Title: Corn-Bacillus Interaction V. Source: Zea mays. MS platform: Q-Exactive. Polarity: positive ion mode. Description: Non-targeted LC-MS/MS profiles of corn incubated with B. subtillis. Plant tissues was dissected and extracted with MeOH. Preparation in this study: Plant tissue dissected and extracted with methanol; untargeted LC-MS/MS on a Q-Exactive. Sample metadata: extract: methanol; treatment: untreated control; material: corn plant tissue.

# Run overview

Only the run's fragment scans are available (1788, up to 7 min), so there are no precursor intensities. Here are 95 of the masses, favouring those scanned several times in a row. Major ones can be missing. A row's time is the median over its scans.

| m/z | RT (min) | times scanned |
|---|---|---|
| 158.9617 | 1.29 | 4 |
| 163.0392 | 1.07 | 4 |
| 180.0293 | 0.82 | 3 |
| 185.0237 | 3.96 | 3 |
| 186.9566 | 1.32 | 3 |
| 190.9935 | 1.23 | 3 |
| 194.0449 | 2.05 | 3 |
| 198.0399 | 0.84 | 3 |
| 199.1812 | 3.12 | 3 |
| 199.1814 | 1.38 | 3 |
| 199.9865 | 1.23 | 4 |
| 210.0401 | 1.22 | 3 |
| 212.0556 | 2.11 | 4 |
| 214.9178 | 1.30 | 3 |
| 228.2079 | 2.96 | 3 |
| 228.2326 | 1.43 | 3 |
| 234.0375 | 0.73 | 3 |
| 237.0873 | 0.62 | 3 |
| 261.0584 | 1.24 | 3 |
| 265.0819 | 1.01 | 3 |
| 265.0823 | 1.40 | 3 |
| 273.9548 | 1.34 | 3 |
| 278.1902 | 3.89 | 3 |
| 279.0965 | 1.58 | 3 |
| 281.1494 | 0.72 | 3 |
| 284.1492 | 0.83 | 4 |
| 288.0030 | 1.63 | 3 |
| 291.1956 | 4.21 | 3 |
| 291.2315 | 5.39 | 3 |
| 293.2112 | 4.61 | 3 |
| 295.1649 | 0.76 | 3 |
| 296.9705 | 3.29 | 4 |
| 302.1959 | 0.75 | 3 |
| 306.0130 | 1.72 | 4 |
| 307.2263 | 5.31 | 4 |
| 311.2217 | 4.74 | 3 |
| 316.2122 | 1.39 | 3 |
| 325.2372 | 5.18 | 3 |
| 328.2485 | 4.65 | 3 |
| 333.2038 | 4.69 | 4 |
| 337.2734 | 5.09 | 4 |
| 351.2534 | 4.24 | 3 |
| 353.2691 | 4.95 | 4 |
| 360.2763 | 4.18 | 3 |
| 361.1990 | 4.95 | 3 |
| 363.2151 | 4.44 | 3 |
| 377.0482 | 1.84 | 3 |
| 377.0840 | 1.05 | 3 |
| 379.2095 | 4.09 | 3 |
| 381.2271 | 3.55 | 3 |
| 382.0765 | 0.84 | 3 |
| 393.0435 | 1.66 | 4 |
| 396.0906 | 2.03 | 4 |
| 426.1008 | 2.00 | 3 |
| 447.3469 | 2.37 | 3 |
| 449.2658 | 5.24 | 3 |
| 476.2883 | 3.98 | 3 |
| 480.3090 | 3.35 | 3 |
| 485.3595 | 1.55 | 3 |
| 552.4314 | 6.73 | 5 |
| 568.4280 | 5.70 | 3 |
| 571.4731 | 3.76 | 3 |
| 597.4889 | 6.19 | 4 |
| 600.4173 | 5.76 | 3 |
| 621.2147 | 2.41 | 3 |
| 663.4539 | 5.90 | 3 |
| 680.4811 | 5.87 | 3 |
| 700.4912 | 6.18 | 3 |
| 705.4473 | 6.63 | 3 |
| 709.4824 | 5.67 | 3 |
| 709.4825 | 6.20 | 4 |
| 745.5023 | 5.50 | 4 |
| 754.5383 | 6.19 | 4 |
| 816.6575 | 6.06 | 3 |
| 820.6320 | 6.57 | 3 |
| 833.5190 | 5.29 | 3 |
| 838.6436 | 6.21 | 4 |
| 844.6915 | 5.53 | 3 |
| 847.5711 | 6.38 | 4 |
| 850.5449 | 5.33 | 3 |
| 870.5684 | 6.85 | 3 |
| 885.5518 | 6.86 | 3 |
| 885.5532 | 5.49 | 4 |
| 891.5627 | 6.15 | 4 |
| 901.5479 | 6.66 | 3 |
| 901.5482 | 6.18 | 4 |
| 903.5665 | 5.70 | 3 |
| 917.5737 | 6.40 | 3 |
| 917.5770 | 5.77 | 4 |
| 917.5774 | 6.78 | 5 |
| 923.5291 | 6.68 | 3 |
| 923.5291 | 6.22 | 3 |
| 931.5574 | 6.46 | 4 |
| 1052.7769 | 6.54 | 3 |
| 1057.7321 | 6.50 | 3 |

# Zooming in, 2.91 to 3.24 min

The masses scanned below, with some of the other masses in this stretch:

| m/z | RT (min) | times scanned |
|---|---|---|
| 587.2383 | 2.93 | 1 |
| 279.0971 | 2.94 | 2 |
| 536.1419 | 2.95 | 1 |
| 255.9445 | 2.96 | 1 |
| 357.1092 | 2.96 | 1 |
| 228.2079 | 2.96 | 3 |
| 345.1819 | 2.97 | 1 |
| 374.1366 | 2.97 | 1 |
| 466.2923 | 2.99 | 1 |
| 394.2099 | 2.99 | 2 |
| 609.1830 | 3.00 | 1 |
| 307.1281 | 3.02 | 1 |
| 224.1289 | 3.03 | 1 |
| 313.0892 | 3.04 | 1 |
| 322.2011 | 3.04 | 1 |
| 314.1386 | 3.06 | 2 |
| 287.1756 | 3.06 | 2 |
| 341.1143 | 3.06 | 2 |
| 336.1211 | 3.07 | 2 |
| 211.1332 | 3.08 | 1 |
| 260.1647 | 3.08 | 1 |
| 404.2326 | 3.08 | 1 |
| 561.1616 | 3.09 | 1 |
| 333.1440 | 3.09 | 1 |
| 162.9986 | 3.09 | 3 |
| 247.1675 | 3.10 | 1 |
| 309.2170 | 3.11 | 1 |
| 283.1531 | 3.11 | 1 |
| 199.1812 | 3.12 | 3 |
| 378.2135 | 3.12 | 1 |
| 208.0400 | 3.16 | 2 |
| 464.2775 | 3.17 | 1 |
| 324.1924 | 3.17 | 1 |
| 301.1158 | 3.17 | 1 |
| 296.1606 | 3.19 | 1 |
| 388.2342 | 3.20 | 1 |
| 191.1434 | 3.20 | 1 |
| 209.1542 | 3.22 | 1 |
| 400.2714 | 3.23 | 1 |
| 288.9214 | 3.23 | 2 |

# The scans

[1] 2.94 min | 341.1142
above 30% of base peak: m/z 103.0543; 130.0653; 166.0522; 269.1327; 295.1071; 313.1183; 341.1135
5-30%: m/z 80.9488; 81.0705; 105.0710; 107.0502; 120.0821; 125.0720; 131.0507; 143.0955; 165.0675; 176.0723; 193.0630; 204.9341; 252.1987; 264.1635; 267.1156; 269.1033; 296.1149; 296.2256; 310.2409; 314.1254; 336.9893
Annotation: Mass differences fit CO to 313.1183. Low-mass fragments fit 130.0653 C9H8N+, 103.0543 C8H7+, 81.0705 C6H9+. Commonly read as 130.0653 (indole methylene), though other structures fit. Formula: undetermined. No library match.

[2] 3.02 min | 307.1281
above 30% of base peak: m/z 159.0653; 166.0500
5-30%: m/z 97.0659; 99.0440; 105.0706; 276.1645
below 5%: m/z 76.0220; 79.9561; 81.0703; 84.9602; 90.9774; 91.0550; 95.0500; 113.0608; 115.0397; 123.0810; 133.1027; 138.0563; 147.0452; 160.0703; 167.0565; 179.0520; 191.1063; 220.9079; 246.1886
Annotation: Low-mass fragments fit 105.0706 C8H9+. Candidate ion formulas, none certain: C15H19N2O5+, score 0.12. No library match.

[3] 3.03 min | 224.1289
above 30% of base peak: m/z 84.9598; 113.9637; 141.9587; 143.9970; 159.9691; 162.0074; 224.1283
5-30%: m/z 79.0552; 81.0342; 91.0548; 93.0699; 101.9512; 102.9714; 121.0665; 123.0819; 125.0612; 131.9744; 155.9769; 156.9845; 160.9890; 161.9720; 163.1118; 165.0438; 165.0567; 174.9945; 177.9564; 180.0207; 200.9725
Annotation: Ion formula probably C12H18NO3+. This spectrum alone may not be enough to confirm it. Some main peaks are unassigned, so the spectrum may be mixed.

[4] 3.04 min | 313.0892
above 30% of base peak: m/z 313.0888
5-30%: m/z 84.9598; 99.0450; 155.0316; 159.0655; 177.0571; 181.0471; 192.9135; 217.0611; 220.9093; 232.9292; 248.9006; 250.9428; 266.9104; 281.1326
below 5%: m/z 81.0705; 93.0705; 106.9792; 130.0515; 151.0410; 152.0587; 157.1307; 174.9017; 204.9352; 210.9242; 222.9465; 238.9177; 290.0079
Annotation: Ion formula probably C12H18NaO8+.

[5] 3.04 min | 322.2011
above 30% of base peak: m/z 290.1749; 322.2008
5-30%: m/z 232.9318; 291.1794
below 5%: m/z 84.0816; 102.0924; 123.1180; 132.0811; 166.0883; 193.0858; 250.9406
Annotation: Ion formula probably C18H28NO4+.
Peaks: 322.2008 precursor; 290.1749 C17H24NO3+ (CH4O lost); 193.0858 C11H13O3+; 132.0811 C9H10N+; 102.0924 C5H12NO+; 84.0816 C5H10N+
Chance of each structure for C18H27NO4 [M+H]+: CCCC(=C1C(=O)CC(C)(C)C(C(=O)OC)C1=O)N1CCCC1: 0.46; none of these: 0.54

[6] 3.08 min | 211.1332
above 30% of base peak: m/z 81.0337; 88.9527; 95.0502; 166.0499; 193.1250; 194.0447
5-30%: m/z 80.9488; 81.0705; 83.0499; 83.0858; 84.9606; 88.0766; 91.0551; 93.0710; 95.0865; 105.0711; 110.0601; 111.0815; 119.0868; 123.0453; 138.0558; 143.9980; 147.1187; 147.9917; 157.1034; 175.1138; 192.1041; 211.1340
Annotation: Ion formula C12H19O3+; adduct and structure open. A better scan would help confirm this. Some main peaks are unassigned, so the spectrum may be mixed.

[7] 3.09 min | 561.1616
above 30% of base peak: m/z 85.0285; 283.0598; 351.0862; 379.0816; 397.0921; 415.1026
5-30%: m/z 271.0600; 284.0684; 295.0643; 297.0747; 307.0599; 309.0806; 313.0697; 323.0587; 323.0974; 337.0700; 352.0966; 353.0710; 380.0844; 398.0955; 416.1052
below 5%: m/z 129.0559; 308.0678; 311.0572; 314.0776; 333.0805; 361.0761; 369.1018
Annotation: cassiaoccidentalin A, CC1OC(c2c(O)cc3oc(-c4ccc(O)cc4)cc(=O)c3c2O)C(OC2OC(C)C(O)C(O)C2O)C(=O)C1O or a close isomer (C27H28O13, [M+H]+). Likely class: Flavonoids.
Peaks: 415.1026 C21H19O9+; 397.0921 C21H17O8+; 379.0816 C21H15O7+; 369.1018 C13H21O12+; 361.0761 C14H17O11+; 353.0710 C12H17O12+; 351.0862 C20H15O6+; 337.0700 C19H13O6+; 333.0805 C13H17O10+; 323.0974 C12H19O10+; 313.0697 C17H13O6+; 309.0806 C11H17O10+; 307.0599 C18H11O5+; 297.0747 C17H13O5+; 284.0684 C16H12O5+•; 283.0598 C16H11O5+; 271.0600 C15H11O5+; 85.0285 C4H5O2+
Chance of each structure for C27H28O13 [M+H]+: cassiaoccidentalin A, CC1OC(c2c(O)cc3oc(-c4ccc(O)cc4)cc(=O)c3c2O)C(OC2OC(C)C(O)C(O)C2O)C(=O)C1O: 0.17; CC1OC(c2c(O)cc(O)c3c(=O)cc(-c4ccc(O)cc4)oc23)C(OC2OC(C)C(O)C(O)C2O)C(=O)C1O: 0.04; none of these: 0.79

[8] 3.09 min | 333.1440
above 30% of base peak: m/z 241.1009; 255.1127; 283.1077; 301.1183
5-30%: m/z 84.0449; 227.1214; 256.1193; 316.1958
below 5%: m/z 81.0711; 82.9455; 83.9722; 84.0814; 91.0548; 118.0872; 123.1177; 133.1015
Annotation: Ion C17H21N2O5+, likely [M+H]+ of C17H20N2O5; structure open.
Peaks: 301.1183 C16H17N2O4+ (CH4O lost); 283.1077 C16H15N2O3+; 256.1193 C12H18NO5+ (C5H3N lost); 255.1127 C15H15N2O2+ (C2H6O3 lost); 133.1015 C10H13+; 123.1177 C9H15+; 118.0872 C5H12NO2+; 91.0548 C7H7+; 84.0814 C5H10N+; 84.0449 C4H6NO+

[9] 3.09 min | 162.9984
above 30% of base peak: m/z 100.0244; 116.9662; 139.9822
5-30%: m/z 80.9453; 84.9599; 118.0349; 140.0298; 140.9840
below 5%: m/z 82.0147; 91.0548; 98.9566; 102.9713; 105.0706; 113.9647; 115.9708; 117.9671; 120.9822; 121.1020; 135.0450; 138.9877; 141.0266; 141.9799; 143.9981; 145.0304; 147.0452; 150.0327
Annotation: Likely inorganic or metal-containing ion. A better scan would help confirm this.

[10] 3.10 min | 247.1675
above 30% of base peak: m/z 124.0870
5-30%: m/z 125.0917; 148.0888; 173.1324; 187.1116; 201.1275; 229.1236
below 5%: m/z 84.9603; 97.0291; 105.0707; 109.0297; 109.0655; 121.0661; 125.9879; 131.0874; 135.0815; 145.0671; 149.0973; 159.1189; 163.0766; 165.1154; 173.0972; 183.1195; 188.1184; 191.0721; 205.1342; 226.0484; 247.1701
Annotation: Ion formula probably C12H19N6+. A better scan would help confirm this.
Peaks: 124.0870 C6H10N3+

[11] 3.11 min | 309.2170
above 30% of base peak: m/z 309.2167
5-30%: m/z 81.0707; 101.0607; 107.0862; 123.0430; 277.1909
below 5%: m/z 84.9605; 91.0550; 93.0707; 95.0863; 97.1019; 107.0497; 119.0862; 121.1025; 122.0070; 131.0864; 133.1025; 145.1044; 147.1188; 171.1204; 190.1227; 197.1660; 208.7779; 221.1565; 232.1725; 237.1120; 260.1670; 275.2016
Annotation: Ion formula probably C17H29N2O3+.
Peaks: 309.2167 precursor; 277.1909 C16H25N2O2+ (CH4O lost); 197.1660 C11H21N2O+; 190.1227 C12H16NO+; 131.0864 C10H11+; 119.0862 C9H11+; 107.0862 C8H11+; 107.0497 C7H7O+; 101.0607 C5H9O2+; 97.1019 C7H13+; 95.0863 C7H11+; 93.0707 C7H9+; 91.0550 C7H7+; 81.0707 C6H9+

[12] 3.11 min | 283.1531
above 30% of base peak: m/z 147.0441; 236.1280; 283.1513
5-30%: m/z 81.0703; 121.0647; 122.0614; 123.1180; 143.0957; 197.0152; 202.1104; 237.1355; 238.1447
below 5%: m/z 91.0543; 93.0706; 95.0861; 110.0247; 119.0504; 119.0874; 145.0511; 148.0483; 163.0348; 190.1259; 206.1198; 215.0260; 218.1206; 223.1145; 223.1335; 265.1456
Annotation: Ion formula probably C13H24NaO5+. A better scan would help confirm this.

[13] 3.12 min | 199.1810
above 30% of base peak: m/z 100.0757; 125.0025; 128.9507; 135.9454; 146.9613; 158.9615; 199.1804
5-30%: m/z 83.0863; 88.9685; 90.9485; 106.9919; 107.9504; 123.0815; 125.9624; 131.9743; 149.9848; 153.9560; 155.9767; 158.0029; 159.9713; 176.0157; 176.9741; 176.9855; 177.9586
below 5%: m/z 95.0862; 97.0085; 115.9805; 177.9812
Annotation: Ion formula probably C11H23N2O+. This spectrum alone may not be enough to confirm it. Some main peaks are unassigned, so the spectrum may be mixed.

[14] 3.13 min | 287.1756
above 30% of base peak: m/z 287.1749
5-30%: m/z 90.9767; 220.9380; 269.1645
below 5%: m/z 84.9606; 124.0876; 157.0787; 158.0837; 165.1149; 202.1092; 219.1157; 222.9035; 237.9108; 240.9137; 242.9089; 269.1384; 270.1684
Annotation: Ion formula probably C17H23N2O2+. A better scan would help confirm this.

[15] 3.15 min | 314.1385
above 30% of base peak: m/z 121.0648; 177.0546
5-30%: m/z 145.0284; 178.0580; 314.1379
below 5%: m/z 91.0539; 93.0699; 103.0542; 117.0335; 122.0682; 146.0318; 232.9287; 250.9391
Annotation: Putatively feruloyltyramine (C18H19NO4, [M+H]+): COc1cc(C=CC(=O)NCCc2ccc(O)cc2)ccc1O. Compound class: Phenols.
Peaks: 314.1379 precursor; 177.0546 C10H9O3+ feruloyl acylium; 145.0284 C9H5O2+; 121.0648 C8H9O+ from *CCc1ccc(O)cc1; 117.0335 C8H5O+; 93.0699 C7H9+

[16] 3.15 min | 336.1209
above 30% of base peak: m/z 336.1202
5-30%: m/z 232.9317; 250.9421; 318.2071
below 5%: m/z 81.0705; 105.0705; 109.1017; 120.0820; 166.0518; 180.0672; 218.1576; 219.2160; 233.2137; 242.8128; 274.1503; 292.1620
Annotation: Elutes with scan 15, and together they fit one molecule, C18H19NO4, as [M+H]+ there and [M+Na]+ here. So this ion is probably C18H19NNaO4+.

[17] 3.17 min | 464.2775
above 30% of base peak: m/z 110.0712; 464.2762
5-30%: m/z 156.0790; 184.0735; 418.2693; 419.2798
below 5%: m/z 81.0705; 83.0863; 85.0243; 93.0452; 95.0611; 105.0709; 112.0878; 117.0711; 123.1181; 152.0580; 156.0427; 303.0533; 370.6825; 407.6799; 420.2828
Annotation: Low-mass fragments fit 110.0712 C5H8N3+, 95.0611 C5H7N2+, 81.0705 C6H9+. Commonly read as 110.0712 (histidine immonium), though other structures fit. Candidate ion formulas, none certain: C24H38N3O6+, score 0.13. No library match.

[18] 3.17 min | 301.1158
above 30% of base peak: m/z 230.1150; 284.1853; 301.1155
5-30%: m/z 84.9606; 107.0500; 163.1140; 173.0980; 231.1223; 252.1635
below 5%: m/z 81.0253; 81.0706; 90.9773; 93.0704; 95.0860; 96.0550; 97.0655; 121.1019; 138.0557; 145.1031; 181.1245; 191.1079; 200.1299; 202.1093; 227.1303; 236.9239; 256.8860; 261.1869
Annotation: Ion formula probably C14H18N2NaO4+. This spectrum alone may not be enough to confirm it.

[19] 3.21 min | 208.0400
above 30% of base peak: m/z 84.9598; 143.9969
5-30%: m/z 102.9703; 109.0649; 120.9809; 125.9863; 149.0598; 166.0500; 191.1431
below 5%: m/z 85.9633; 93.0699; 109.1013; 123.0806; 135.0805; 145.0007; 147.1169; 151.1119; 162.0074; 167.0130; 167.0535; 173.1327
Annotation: Likely calcium adduct ion: CaC7H10N3O2+.

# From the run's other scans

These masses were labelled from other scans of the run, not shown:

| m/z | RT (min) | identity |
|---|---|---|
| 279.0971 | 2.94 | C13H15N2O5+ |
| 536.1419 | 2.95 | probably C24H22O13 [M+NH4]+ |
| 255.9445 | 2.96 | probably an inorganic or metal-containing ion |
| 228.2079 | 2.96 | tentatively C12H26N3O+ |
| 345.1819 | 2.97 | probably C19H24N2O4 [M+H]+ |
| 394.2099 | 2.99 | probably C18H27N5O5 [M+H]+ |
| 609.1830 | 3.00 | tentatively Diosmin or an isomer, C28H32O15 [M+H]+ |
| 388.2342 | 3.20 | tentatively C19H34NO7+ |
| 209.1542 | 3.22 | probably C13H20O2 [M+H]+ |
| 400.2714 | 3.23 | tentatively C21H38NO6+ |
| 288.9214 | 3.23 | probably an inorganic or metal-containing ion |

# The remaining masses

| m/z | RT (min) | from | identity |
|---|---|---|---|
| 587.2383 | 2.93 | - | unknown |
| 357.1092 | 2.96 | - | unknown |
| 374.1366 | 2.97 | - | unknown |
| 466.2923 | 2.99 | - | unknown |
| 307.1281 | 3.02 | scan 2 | unknown |
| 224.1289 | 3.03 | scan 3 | tentatively C12H18NO3+ (the spectrum may be mixed) |
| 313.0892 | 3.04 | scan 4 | tentatively C12H18NaO8+ |
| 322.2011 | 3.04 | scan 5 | tentatively C18H28NO4+ |
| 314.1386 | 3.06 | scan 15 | putatively feruloyltyramine, C18H19NO4 [M+H]+ |
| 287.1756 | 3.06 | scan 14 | tentatively C17H23N2O2+ |
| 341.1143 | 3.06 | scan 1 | unknown |
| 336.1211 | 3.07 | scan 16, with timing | probably [M+Na]+ of the molecule that gives 314.1386 (putatively feruloyltyramine) |
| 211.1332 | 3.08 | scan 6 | probably C12H19O3+ (the spectrum may be mixed) |
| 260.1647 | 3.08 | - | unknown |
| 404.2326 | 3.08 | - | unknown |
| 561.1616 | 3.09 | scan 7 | cassiaoccidentalin A or an isomer, C27H28O13 [M+H]+ |
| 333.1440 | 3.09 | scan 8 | probably C17H20N2O5 [M+H]+ |
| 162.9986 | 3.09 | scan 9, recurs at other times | probably an inorganic or metal-containing ion (perhaps background, or a peak's tail) |
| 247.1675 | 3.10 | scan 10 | tentatively C12H19N6+ |
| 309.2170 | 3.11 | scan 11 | tentatively C17H29N2O3+ |
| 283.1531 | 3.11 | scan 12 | tentatively C13H24NaO5+ |
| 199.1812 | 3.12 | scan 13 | tentatively C11H23N2O+ (the spectrum may be mixed) |
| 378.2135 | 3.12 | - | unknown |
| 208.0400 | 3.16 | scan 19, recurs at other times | probably a calcium adduct ion (perhaps background, or a peak's tail) |
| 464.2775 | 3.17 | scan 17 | unknown |
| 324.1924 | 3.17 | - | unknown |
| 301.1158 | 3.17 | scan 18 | tentatively C14H18N2NaO4+ |
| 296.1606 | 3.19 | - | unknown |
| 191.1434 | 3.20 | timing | probably [M+H-H2O]+ of the molecule that gives 209.1542 (C13H20O2) |

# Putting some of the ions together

- At 3.06 min, 2 masses probably come from one molecule, putatively feruloyltyramine (C18H19NO4): 314.1386 [M+H]+ and 336.1211 [M+Na]+.
- At 3.22 min, 2 masses probably come from one molecule, C13H20O2: 209.1542 [M+H]+ and 191.1434 [M+H-H2O]+.